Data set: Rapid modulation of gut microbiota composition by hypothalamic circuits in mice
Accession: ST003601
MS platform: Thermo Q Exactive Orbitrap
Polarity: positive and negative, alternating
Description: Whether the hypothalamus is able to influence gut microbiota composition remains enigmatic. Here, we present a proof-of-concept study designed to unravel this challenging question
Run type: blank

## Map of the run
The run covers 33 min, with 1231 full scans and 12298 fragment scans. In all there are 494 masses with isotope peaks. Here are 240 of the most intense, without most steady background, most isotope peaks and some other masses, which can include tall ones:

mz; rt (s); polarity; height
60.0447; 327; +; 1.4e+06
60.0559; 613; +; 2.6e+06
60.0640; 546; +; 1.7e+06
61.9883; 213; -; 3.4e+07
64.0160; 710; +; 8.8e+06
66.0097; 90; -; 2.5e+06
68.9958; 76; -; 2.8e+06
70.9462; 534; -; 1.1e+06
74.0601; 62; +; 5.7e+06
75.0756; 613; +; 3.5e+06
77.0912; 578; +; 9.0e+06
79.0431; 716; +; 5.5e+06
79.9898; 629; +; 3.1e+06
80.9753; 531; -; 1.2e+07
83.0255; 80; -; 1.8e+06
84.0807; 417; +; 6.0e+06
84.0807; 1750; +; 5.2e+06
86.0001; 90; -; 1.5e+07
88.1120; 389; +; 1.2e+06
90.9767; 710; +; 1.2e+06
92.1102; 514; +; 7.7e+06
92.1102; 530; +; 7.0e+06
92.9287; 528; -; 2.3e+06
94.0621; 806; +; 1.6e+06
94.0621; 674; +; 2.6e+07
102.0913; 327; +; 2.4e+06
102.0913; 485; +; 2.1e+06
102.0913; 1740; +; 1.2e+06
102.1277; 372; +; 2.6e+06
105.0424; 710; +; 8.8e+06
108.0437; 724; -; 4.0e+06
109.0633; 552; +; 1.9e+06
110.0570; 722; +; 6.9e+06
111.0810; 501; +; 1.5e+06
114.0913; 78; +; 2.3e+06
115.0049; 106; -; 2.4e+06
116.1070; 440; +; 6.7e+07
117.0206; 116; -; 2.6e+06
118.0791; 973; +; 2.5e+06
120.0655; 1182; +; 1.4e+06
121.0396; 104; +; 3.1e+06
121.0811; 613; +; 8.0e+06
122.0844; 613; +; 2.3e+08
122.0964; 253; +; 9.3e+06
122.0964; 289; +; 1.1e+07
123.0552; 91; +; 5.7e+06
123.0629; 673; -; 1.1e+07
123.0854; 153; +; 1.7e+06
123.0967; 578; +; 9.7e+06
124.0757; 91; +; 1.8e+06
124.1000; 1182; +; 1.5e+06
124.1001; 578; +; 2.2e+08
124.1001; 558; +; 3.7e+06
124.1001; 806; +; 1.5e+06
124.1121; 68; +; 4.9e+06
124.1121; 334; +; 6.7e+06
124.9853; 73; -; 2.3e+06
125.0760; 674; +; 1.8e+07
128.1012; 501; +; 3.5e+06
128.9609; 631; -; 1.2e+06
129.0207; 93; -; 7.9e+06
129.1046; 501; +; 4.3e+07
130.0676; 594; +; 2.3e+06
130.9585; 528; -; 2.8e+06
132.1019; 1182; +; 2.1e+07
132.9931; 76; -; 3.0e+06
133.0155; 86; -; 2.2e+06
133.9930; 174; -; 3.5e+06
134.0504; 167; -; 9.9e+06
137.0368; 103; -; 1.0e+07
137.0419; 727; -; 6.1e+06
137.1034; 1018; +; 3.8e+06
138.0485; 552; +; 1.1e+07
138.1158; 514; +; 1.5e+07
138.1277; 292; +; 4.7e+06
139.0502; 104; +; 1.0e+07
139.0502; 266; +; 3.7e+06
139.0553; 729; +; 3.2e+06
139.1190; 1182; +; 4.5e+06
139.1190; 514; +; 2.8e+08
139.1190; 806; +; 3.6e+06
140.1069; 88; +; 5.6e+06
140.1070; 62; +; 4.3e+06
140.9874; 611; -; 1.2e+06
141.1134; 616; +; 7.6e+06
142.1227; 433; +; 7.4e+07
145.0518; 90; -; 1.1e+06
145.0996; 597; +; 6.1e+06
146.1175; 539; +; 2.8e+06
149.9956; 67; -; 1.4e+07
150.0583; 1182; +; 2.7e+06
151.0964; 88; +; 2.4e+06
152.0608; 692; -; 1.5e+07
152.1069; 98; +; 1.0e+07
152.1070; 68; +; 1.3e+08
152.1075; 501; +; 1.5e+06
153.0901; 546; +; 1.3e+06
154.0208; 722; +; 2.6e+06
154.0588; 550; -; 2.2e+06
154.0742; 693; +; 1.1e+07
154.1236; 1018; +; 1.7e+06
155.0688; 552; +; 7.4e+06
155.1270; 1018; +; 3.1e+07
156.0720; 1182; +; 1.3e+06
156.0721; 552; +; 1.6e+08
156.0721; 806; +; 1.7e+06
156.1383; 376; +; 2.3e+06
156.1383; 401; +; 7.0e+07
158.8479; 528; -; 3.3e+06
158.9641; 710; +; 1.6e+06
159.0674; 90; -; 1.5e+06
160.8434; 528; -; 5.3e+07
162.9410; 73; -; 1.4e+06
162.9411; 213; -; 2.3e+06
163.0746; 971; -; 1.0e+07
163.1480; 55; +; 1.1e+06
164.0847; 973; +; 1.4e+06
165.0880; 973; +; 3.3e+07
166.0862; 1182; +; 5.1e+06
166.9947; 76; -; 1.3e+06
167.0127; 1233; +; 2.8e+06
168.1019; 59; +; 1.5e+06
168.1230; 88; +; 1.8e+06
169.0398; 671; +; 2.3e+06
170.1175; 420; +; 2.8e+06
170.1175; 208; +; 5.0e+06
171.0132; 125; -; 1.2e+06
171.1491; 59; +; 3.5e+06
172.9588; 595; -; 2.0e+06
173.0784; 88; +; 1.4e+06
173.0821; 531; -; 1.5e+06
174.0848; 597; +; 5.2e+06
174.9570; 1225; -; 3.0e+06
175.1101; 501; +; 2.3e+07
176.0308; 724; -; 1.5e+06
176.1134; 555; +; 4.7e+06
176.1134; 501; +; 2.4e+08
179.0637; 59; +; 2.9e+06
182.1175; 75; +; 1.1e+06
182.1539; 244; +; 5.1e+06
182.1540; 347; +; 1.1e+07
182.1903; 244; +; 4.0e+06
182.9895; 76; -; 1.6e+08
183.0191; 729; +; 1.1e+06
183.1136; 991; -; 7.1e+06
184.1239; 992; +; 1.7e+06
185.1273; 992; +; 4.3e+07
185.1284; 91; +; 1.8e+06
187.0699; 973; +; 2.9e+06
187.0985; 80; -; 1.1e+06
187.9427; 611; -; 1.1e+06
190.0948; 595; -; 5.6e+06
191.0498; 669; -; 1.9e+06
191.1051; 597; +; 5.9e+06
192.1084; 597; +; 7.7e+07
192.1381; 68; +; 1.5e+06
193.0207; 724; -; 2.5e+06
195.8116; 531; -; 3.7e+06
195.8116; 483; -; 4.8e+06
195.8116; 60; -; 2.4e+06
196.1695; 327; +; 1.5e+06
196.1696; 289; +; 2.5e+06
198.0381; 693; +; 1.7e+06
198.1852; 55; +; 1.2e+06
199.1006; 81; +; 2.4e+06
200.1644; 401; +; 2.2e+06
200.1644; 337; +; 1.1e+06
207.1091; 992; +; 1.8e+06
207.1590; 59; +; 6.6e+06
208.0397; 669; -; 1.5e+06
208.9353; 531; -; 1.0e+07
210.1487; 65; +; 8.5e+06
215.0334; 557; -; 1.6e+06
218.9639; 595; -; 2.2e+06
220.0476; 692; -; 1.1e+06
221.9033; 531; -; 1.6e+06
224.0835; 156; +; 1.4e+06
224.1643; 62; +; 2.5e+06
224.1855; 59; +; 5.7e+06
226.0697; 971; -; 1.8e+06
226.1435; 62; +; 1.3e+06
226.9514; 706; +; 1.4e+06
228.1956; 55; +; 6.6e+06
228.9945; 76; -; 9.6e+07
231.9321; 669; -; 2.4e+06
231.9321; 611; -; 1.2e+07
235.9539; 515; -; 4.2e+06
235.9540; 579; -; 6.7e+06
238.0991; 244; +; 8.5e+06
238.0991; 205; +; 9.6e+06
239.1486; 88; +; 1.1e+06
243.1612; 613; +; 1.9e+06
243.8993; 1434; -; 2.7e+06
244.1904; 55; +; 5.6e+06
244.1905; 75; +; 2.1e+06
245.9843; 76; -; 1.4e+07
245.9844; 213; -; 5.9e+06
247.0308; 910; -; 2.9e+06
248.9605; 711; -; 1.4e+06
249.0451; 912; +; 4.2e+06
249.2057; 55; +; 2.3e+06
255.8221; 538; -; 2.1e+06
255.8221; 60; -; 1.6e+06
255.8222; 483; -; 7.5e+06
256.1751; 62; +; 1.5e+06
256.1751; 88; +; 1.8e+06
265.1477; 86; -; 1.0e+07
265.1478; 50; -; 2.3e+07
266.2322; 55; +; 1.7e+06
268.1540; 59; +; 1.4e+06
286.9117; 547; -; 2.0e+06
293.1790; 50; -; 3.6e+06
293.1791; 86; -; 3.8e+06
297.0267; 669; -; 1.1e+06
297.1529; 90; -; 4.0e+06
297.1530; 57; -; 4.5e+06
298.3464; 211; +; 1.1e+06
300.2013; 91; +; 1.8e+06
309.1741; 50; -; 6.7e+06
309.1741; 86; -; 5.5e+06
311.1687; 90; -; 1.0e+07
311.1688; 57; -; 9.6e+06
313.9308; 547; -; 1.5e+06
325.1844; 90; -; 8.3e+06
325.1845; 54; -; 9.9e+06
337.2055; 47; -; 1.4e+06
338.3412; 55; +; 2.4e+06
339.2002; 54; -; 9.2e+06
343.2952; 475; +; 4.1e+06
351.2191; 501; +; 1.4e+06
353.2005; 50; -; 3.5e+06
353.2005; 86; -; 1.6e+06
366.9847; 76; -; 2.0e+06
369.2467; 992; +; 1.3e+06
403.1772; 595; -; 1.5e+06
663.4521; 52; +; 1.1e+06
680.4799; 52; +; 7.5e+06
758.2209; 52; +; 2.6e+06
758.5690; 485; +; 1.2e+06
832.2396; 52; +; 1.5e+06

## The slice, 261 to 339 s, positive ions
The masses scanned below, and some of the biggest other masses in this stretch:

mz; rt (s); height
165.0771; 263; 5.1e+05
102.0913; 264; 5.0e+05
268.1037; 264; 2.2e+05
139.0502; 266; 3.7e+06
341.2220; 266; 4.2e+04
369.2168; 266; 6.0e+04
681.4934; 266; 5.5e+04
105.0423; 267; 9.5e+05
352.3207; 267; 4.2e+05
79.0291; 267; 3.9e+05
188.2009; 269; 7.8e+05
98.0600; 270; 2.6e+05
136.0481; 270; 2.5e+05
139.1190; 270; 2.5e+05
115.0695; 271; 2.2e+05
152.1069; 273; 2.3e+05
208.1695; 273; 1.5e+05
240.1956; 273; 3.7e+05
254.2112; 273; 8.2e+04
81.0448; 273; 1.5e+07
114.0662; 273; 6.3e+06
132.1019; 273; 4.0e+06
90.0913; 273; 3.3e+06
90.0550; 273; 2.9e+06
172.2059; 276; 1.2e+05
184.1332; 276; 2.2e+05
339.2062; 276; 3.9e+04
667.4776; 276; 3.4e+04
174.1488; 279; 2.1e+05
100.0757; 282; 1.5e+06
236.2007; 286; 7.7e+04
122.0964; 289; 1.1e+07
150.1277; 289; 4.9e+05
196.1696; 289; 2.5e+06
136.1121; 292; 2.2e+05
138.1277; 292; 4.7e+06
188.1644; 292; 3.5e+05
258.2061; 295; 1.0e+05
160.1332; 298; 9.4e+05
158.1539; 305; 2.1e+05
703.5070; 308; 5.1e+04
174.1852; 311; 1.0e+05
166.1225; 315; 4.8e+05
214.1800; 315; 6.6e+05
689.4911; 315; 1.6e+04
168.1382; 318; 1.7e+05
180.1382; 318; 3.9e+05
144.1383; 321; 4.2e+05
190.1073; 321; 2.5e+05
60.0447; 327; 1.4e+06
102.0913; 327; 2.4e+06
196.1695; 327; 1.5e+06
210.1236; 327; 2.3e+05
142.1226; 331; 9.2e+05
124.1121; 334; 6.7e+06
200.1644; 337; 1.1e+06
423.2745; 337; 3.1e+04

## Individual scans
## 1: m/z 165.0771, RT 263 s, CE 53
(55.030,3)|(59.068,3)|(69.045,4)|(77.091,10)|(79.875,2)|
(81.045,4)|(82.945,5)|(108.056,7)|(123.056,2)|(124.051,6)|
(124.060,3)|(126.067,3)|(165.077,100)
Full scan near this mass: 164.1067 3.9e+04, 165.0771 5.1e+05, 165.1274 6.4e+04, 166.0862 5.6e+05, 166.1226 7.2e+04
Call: Best ion formula, uncertain: C7H9N4O+. Class: Imidazopyrimidines.
Peaks:
  m/z 55.030 C2H3N2+
  m/z 69.045 C3H5N2+ (C4H4N2O lost)
  m/z 81.045 C4H5N2+ (C3H4N2O lost)
  m/z 108.056 C5H6N3+ (C2H3NO lost)
  m/z 123.056 C6H7N2O+ (CH2N2 lost)
  m/z 124.051 C5H6N3O+ (C2H3N lost)
  m/z 126.067 C5H8N3O+ (C2HN lost)
  m/z 165.077 precursor

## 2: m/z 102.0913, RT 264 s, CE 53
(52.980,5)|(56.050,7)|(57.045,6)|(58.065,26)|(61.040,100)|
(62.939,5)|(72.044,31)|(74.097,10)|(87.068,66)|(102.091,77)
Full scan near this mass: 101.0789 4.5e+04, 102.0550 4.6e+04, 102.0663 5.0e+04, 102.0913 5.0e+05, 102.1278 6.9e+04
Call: Ion formula C5H12NO+; adduct and structure open.
Peaks:
  m/z 56.050 C3H6N+ (C2H6O lost)
  m/z 58.065 C3H8N+ (C2H4O lost)
  m/z 72.044 C3H6NO+ (C2H6 lost)
  m/z 74.097 C4H12N+ (CO lost)
  m/z 102.091 precursor

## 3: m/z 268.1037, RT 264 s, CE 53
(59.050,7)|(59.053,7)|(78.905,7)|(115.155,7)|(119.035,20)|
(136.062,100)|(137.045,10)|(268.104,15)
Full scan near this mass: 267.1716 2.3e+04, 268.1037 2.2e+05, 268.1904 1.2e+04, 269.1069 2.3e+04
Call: [M+H]+ of C10H13N5O4, probably Adenosine, Nc1ncnc2c1ncn2C1OC(CO)C(O)C1O. Class: Purine nucleosides.
Peaks:
  m/z 59.050 C3H7O+
  m/z 119.035 C5H3N4+
  m/z 136.062 C5H6N5+ protonated adenine
  m/z 137.045 C5H5N4O+
  m/z 268.104 precursor
Chance of each structure for C10H13N5O4 [M+H]+:
  Adenosine, Nc1ncnc2c1ncn2C1OC(CO)C(O)C1O: 83%
  something else: 17%

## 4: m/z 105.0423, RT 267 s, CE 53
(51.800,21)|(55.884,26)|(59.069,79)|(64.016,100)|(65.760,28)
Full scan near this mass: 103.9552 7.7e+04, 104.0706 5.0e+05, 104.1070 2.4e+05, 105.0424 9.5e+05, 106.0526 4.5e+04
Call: Best ion formula, uncertain: C4H6N2Na+. Much of the strong signal is not assigned to this ion.

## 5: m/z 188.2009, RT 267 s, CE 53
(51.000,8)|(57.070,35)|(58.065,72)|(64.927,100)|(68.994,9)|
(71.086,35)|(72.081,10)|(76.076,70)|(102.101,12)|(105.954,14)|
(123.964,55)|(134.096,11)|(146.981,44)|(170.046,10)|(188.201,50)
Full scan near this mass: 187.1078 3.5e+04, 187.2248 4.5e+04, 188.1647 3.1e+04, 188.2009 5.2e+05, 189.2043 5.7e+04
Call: Ion formula C11H26NO+; adduct and structure open.

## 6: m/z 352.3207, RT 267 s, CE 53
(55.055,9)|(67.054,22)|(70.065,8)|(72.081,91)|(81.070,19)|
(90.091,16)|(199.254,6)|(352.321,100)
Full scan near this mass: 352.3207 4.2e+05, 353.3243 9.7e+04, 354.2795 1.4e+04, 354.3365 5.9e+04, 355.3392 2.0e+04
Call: [M+H]+ of C22H41NO2; a weak lead is 2-(dimethylamino)ethyl (9Z,12Z)-octadeca-9,12-dienoate, CCCCCC=CCC=CCCCCCCCC(=O)OCCN(C)C or something close to it. Class: Fatty Acyls.
Peaks:
  m/z 55.055 C4H7+
  m/z 67.054 C5H7+
  m/z 70.065 C4H8N+
  m/z 72.081 C4H10N+
  m/z 81.070 C6H9+
  m/z 90.091 C4H12NO+
  m/z 352.321 precursor

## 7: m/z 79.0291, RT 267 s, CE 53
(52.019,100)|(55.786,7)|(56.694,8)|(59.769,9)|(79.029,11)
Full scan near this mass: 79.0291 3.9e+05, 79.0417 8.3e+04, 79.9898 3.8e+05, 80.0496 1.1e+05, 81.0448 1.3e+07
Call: C4H3N2+; most likely C4H2N2 as [M+H]+. No structure assigned. A better scan would help confirm this.
Peaks:
  m/z 52.019 C3H2N+ (HCN lost)
  m/z 79.029 precursor
Chance of each structure for C4H2N2 [M+H]+:
  fumaronitrile, N#CC=CC#N: 33%
  something else: 67%

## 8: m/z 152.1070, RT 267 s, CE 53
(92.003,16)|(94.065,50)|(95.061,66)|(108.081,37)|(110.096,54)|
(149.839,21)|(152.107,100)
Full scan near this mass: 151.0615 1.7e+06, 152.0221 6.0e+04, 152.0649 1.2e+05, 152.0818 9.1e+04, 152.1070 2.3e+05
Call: Ion formula C9H14NO+; adduct and structure open. The spectrum may be mixed.
Peaks:
  m/z 94.065 C6H8N+ (C3H6O lost)
  m/z 108.081 C7H10N+ (C2H4O lost)
  m/z 110.096 C7H12N+ (C2H2O lost)
  m/z 152.107 precursor
Chance of each structure for C9H13NO [M+H]+:
  CN1C2C=CCC1CC(=O)C2 (in silico): 7%
  5-methyl-2,3,8,8a-tetrahydro-1H-indolizin-7-one, CC1=CC(=O)CC2CCCN12: 6%
  1-(5-ethyl-1,4-dihydropyridin-3-yl)ethanone, CCC1=CNC=C(C(C)=O)C1: 3%
  something else: 84%

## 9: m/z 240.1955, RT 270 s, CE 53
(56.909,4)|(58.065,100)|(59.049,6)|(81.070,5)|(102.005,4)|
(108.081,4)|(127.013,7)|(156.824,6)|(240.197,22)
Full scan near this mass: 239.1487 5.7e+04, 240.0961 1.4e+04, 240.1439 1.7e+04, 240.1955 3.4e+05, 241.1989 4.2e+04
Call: Ranked ion formulas (unconfirmed): C14H26NO2+ 0.79. Assuming C14H26NO2+: fragments: 108.081 C7H10N+, 81.070 C6H9+, 59.049 C3H7O+, 58.065 C3H8N+.

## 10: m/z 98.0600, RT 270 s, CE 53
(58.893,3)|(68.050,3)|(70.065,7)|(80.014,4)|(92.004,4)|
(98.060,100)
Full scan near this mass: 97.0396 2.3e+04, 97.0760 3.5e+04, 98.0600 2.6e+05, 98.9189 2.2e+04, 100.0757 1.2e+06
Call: Ion formula C5H8NO+; adduct and structure open.

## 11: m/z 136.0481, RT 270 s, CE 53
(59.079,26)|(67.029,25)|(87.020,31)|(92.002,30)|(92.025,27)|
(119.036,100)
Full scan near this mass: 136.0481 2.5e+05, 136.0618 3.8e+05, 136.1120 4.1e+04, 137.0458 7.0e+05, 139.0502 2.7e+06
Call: Ion formula C4H7N3NaO+; adduct and structure open. This ion alone may not settle the call. The spectrum may be mixed.

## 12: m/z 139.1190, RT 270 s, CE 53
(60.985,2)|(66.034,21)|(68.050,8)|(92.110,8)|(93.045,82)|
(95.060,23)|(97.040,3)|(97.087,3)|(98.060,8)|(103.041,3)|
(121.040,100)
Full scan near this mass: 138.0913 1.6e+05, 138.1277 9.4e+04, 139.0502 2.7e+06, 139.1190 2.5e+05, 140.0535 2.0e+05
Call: No annotation. The spectrum may be mixed.

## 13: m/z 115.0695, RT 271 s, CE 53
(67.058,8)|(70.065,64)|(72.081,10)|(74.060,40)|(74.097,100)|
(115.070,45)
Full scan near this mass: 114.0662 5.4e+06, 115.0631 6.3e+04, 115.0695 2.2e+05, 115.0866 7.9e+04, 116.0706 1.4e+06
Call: Ion formula C4H8N3O+; adduct and structure open. The selected precursor is its M+1 isotope peak.

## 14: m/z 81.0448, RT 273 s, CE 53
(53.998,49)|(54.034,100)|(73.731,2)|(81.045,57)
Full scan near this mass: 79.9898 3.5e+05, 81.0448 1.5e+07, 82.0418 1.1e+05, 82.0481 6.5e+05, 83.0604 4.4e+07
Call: C4H5N2+; most likely C4H4N2 as [M+H]+. No structure assigned.
Peaks:
  m/z 54.034 C3H4N+ (HCN lost)
  m/z 81.045 precursor
Chance of each structure for C4H4N2 [M+H]+:
  Pyrimidine, c1cncnc1: 29%
  Pyridazine, c1ccnnc1: 7%
  Pyrazine, c1cnccn1: 7%
  something else: 57%

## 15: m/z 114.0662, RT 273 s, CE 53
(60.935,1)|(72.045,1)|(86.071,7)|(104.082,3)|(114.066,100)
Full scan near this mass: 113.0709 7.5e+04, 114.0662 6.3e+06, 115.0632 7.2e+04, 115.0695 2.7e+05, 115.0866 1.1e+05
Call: [M+H]+ of C4H7N3O, probably Creatinine, CN1CC(=O)NC1=N.
Peaks:
  m/z 72.045 C3H6NO+ (CH2N2 lost)
  m/z 86.071 C3H8N3+ (CO lost)
  m/z 114.066 precursor
Chance of each structure:
  Creatinine, CN1CC(=O)NC1=N as [M+H]+: 71%
  Creatine, CN(CC(=O)O)C(=N)N as [M+H-H2O]+: 5%
  something else: 24%

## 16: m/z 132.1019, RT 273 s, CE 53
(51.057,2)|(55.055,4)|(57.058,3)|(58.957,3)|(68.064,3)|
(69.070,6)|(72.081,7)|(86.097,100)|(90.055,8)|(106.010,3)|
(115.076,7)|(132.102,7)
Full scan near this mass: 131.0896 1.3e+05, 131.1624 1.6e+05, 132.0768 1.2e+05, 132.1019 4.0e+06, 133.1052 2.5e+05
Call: [M+H]+ of C6H13NO2; a weak lead is Leucine, CC(C)CC(N)C(=O)O or something close to it. Class: Carboxylic acids and derivatives.
Peaks:
  m/z 69.070 C5H9+ (CH5NO2 lost)
  m/z 72.081 C4H10N+ (C2H4O2 lost)
  m/z 86.097 C5H12N+ (CH2O2 lost)
  m/z 90.055 C3H8NO2+ (C3H6 lost)
  m/z 115.076 C6H11O2+ (NH3 lost)
  m/z 132.102 precursor
Chance of each structure for C6H13NO2 [M+H]+:
  Leucine, CC(C)CC(N)C(=O)O: 28%
  Isoleucine, CCC(C)C(N)C(=O)O: 9%
  something else: 63%

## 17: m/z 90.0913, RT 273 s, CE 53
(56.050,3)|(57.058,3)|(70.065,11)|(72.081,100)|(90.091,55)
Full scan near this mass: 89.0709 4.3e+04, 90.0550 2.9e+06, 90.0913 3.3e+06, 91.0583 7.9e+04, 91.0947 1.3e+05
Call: [M+H]+ of C4H11NO, probably Dimethylethanolamine, CN(C)CCO. Class: Organonitrogen compounds.
Peaks:
  m/z 72.081 C4H10N+ (H2O lost)
  m/z 90.091 precursor
Chance of each structure for C4H11NO [M+H]+:
  Dimethylethanolamine, CN(C)CCO: 77%
  something else: 23%

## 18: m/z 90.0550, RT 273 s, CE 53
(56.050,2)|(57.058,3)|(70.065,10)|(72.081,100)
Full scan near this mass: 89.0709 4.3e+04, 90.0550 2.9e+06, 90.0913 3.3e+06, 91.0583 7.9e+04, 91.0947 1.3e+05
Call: Ion formula C3H8NO2+; adduct and structure open. Much of the strong signal is not assigned to this ion. The spectrum may be mixed.

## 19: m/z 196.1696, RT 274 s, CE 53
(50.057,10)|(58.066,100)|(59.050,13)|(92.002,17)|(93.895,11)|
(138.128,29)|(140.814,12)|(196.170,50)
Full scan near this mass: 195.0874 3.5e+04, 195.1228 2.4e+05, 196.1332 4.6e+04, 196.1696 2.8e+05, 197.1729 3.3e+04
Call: Ion formula C12H22NO+; adduct and structure open.
Peaks:
  m/z 58.066 C3H8N+
  m/z 59.050 C3H7O+
  m/z 138.128 C9H16N+ (C3H6O lost)
  m/z 196.170 precursor

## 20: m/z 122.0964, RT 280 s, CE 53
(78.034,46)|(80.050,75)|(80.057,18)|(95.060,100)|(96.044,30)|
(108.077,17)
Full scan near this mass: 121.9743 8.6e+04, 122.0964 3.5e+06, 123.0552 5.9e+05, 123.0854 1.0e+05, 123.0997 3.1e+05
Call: C8H12N+; most likely C8H11N as [M+H]+. No structure assigned. Much of the strong signal is not assigned to this ion.

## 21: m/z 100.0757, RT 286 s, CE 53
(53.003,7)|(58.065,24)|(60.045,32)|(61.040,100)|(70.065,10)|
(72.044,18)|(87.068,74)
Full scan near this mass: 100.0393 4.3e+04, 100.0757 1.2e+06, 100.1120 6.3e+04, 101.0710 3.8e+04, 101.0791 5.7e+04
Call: Ion formula C5H10NO+; adduct and structure open.
Peaks:
  m/z 53.003 C3HO+
  m/z 58.065 C3H8N+ (C2H2O lost)
  m/z 60.045 C2H6NO+ (C3H4 lost)
  m/z 70.065 C4H8N+ (CH2O lost)
  m/z 72.044 C3H6NO+ (C2H4 lost)

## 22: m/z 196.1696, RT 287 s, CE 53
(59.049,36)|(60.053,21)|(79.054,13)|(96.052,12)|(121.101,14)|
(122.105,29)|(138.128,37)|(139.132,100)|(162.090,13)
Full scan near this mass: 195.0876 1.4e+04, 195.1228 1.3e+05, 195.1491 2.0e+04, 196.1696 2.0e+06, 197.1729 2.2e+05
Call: Best ion formula, uncertain: C12H22NO+. Much of the strong signal is not assigned to this ion.

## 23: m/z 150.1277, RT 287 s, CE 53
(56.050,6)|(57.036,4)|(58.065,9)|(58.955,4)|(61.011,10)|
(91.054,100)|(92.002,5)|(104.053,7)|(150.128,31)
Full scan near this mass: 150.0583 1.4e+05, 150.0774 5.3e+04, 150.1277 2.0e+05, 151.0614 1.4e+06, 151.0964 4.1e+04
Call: Ion formula C10H16N+; adduct and structure open. Class: Benzene and substituted derivatives.
Peaks:
  m/z 56.050 C3H6N+ (C7H10 lost)
  m/z 58.065 C3H8N+ (C7H8 lost)
  m/z 91.054 C7H7+ (C3H9N lost)
  m/z 150.128 precursor
Chance of each structure for C10H16N [M]+:
  Benzyltrimethylammonium, C[N+](C)(C)Cc1ccccc1: 25%
  something else: 75%

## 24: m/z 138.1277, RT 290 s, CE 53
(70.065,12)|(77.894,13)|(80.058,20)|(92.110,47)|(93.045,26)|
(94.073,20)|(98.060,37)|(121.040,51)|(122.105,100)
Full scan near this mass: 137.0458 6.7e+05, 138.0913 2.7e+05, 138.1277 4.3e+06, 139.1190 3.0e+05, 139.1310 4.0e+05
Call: This mass peaks at the same time as that of scan 19, which has this ion among its fragments, so it may be a piece broken off in the ion source. Without that clue: Best ion formula, uncertain: C9H16N+. A better scan would help confirm this. Much of the strong signal is not assigned to this ion.

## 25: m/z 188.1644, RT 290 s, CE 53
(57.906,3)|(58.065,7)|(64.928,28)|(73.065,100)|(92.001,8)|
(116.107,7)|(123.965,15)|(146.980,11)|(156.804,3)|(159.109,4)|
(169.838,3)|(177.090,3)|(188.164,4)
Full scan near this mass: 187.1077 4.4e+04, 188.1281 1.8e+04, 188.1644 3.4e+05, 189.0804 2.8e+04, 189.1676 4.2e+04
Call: Best ion formula, uncertain: C10H22NO2+.
Peaks:
  m/z 58.065 C3H8N+
  m/z 73.065 C4H9O+
  m/z 116.107 C6H14NO+ (C4H8O lost)
  m/z 188.164 precursor

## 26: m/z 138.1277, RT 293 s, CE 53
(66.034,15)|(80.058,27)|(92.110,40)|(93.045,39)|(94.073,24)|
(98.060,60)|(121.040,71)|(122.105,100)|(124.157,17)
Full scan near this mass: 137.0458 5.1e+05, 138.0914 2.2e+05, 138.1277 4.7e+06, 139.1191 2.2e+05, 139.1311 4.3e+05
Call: This mass peaks at the same time as that of scan 19, which has this ion among its fragments, so it may be a piece broken off in the ion source. From this scan alone: Ion formula C9H16N+; adduct and structure open. A better scan would help confirm this. Much of the strong signal is not assigned to this ion.

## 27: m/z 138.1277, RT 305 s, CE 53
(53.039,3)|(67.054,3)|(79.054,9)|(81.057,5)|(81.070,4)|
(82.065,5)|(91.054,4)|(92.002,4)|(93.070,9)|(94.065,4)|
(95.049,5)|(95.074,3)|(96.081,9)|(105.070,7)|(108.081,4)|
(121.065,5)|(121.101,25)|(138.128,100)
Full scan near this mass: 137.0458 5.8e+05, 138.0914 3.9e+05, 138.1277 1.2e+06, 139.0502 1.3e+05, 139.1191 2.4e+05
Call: This mass peaks at the same time as that of scan 19, which has this ion among its fragments, so it may be a piece broken off in the ion source. Going by this scan only: Ion formula C9H16N+; adduct and structure open.
Peaks:
  m/z 53.039 C4H5+ (C5H11N lost)
  m/z 67.054 C5H7+ (C4H9N lost)
  m/z 79.054 C6H7+ (C3H9N lost)
  m/z 81.070 C6H9+ (C3H7N lost)
  m/z 82.065 C5H8N+ (C4H8 lost)
  m/z 93.070 C7H9+ (C2H7N lost)
  m/z 94.065 C6H8N+ (C3H8 lost)
  m/z 96.081 C6H10N+ (C3H6 lost)
  m/z 108.081 C7H10N+ (C2H6 lost)
  m/z 121.101 C9H13+ (NH3 lost)
  m/z 138.128 precursor

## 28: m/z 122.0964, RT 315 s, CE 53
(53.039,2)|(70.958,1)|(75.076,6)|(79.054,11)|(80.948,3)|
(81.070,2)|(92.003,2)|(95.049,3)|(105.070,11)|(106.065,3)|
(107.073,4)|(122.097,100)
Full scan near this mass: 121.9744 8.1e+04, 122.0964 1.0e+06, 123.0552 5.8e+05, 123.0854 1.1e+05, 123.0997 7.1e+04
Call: C8H12N+; most likely C8H11N as [M+H]+. No structure assigned.
Peaks:
  m/z 53.039 C4H5+ (C4H7N lost)
  m/z 79.054 C6H7+ (C2H5N lost)
  m/z 81.070 C6H9+ (C2H3N lost)
  m/z 105.070 C8H9+ (NH3 lost)
  m/z 106.065 C7H8N+ (CH4 lost)
  m/z 122.097 precursor
Chance of each structure for C8H11N [M+H]+:
  2,4,6-Trimethylpyridine, Cc1cc(C)nc(C)c1: 19%
  3,5-Xylidine, Cc1cc(C)cc(N)c1: 4%
  2,3,6-trimethylpyridine, Cc1ccc(C)c(C)n1: 3%
  something else: 74%

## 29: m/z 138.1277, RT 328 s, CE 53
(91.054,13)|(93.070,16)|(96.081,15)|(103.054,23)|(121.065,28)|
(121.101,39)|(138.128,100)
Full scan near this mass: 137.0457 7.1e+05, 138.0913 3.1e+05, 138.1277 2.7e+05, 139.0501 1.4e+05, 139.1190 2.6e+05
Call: This mass peaks at the same time as that of scan 19, which has this ion among its fragments, so it may be a piece formed before the scan. Without that clue: Ion formula C9H16N+; adduct and structure open.
Peaks:
  m/z 93.070 C7H9+ (C2H7N lost)
  m/z 96.081 C6H10N+ (C3H6 lost)
  m/z 121.101 C9H13+ (NH3 lost)
  m/z 138.128 precursor

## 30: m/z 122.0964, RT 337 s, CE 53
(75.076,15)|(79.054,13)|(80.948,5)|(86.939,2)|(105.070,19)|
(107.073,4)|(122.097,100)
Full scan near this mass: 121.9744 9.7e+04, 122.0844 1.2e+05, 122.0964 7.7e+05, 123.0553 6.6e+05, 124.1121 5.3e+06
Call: Ion formula C8H12N+; adduct and structure open.
Peaks:
  m/z 79.054 C6H7+ (C2H5N lost)
  m/z 105.070 C8H9+ (NH3 lost)
  m/z 122.097 precursor

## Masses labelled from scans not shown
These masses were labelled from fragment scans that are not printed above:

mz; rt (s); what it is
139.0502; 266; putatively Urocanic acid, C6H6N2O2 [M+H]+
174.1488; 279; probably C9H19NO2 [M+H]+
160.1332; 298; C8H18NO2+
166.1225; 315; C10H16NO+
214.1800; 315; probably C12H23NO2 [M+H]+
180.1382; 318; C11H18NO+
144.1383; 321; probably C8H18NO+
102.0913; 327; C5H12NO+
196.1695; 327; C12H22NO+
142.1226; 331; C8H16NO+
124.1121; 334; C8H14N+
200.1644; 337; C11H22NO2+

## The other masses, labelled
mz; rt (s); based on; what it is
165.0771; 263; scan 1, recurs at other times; tentatively C7H9N4O+ (perhaps background, or a peak's tail)
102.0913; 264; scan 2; C5H12NO+
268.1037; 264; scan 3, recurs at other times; likely Adenosine, C10H13N5O4 [M+H]+ (perhaps background, or a peak's tail)
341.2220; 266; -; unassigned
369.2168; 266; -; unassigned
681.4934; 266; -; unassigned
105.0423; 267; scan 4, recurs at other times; tentatively C4H6N2Na+ (the spectrum may be mixed) (perhaps background, or a peak's tail)
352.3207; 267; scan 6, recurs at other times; tentatively 2-(dimethylamino)ethyl (9Z,12Z)-octadeca-9,12-dienoate or an isomer, C22H41NO2 [M+H]+ (perhaps background, or a peak's tail)
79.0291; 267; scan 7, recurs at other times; probably C4H2N2 [M+H]+ (perhaps background, or a peak's tail)
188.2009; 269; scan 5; probably C11H26NO+
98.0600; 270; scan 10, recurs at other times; probably C5H8NO+ (perhaps background, or a peak's tail)
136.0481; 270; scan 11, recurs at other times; probably C4H7N3NaO+ (the spectrum may be mixed) (perhaps background, or a peak's tail)
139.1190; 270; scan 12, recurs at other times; unassigned (perhaps background, or a peak's tail)
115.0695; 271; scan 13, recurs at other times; perhaps an isotope peak of C4H8N3O+ (perhaps background, or a peak's tail)
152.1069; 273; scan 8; C9H14NO+ (the spectrum may be mixed)
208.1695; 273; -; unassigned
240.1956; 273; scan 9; unassigned
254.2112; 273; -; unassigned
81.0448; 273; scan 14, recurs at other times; probably C4H4N2 [M+H]+ (perhaps background, or a peak's tail)
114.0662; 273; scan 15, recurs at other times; likely Creatinine, C4H7N3O [M+H]+ (perhaps background, or a peak's tail)
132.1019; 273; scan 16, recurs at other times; tentatively Leucine or an isomer, C6H13NO2 [M+H]+ (perhaps background, or a peak's tail)
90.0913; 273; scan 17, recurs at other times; likely Dimethylethanolamine, C4H11NO [M+H]+ (perhaps background, or a peak's tail)
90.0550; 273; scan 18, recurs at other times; probably C3H8NO2+ (the spectrum may be mixed) (perhaps background, or a peak's tail)
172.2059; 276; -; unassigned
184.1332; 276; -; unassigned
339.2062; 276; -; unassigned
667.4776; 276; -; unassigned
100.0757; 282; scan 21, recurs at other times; C5H10NO+ (perhaps background, or a peak's tail)
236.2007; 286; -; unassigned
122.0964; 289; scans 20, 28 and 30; probably C8H11N [M+H]+ (the spectrum may be mixed)
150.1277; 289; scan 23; C10H16N+
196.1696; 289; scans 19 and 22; C12H22NO+
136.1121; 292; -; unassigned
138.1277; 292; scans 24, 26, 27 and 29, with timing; C9H16N+, probably an in-source fragment of the molecule that gives 196.1696 (C12H22NO+)
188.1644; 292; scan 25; tentatively C10H22NO2+
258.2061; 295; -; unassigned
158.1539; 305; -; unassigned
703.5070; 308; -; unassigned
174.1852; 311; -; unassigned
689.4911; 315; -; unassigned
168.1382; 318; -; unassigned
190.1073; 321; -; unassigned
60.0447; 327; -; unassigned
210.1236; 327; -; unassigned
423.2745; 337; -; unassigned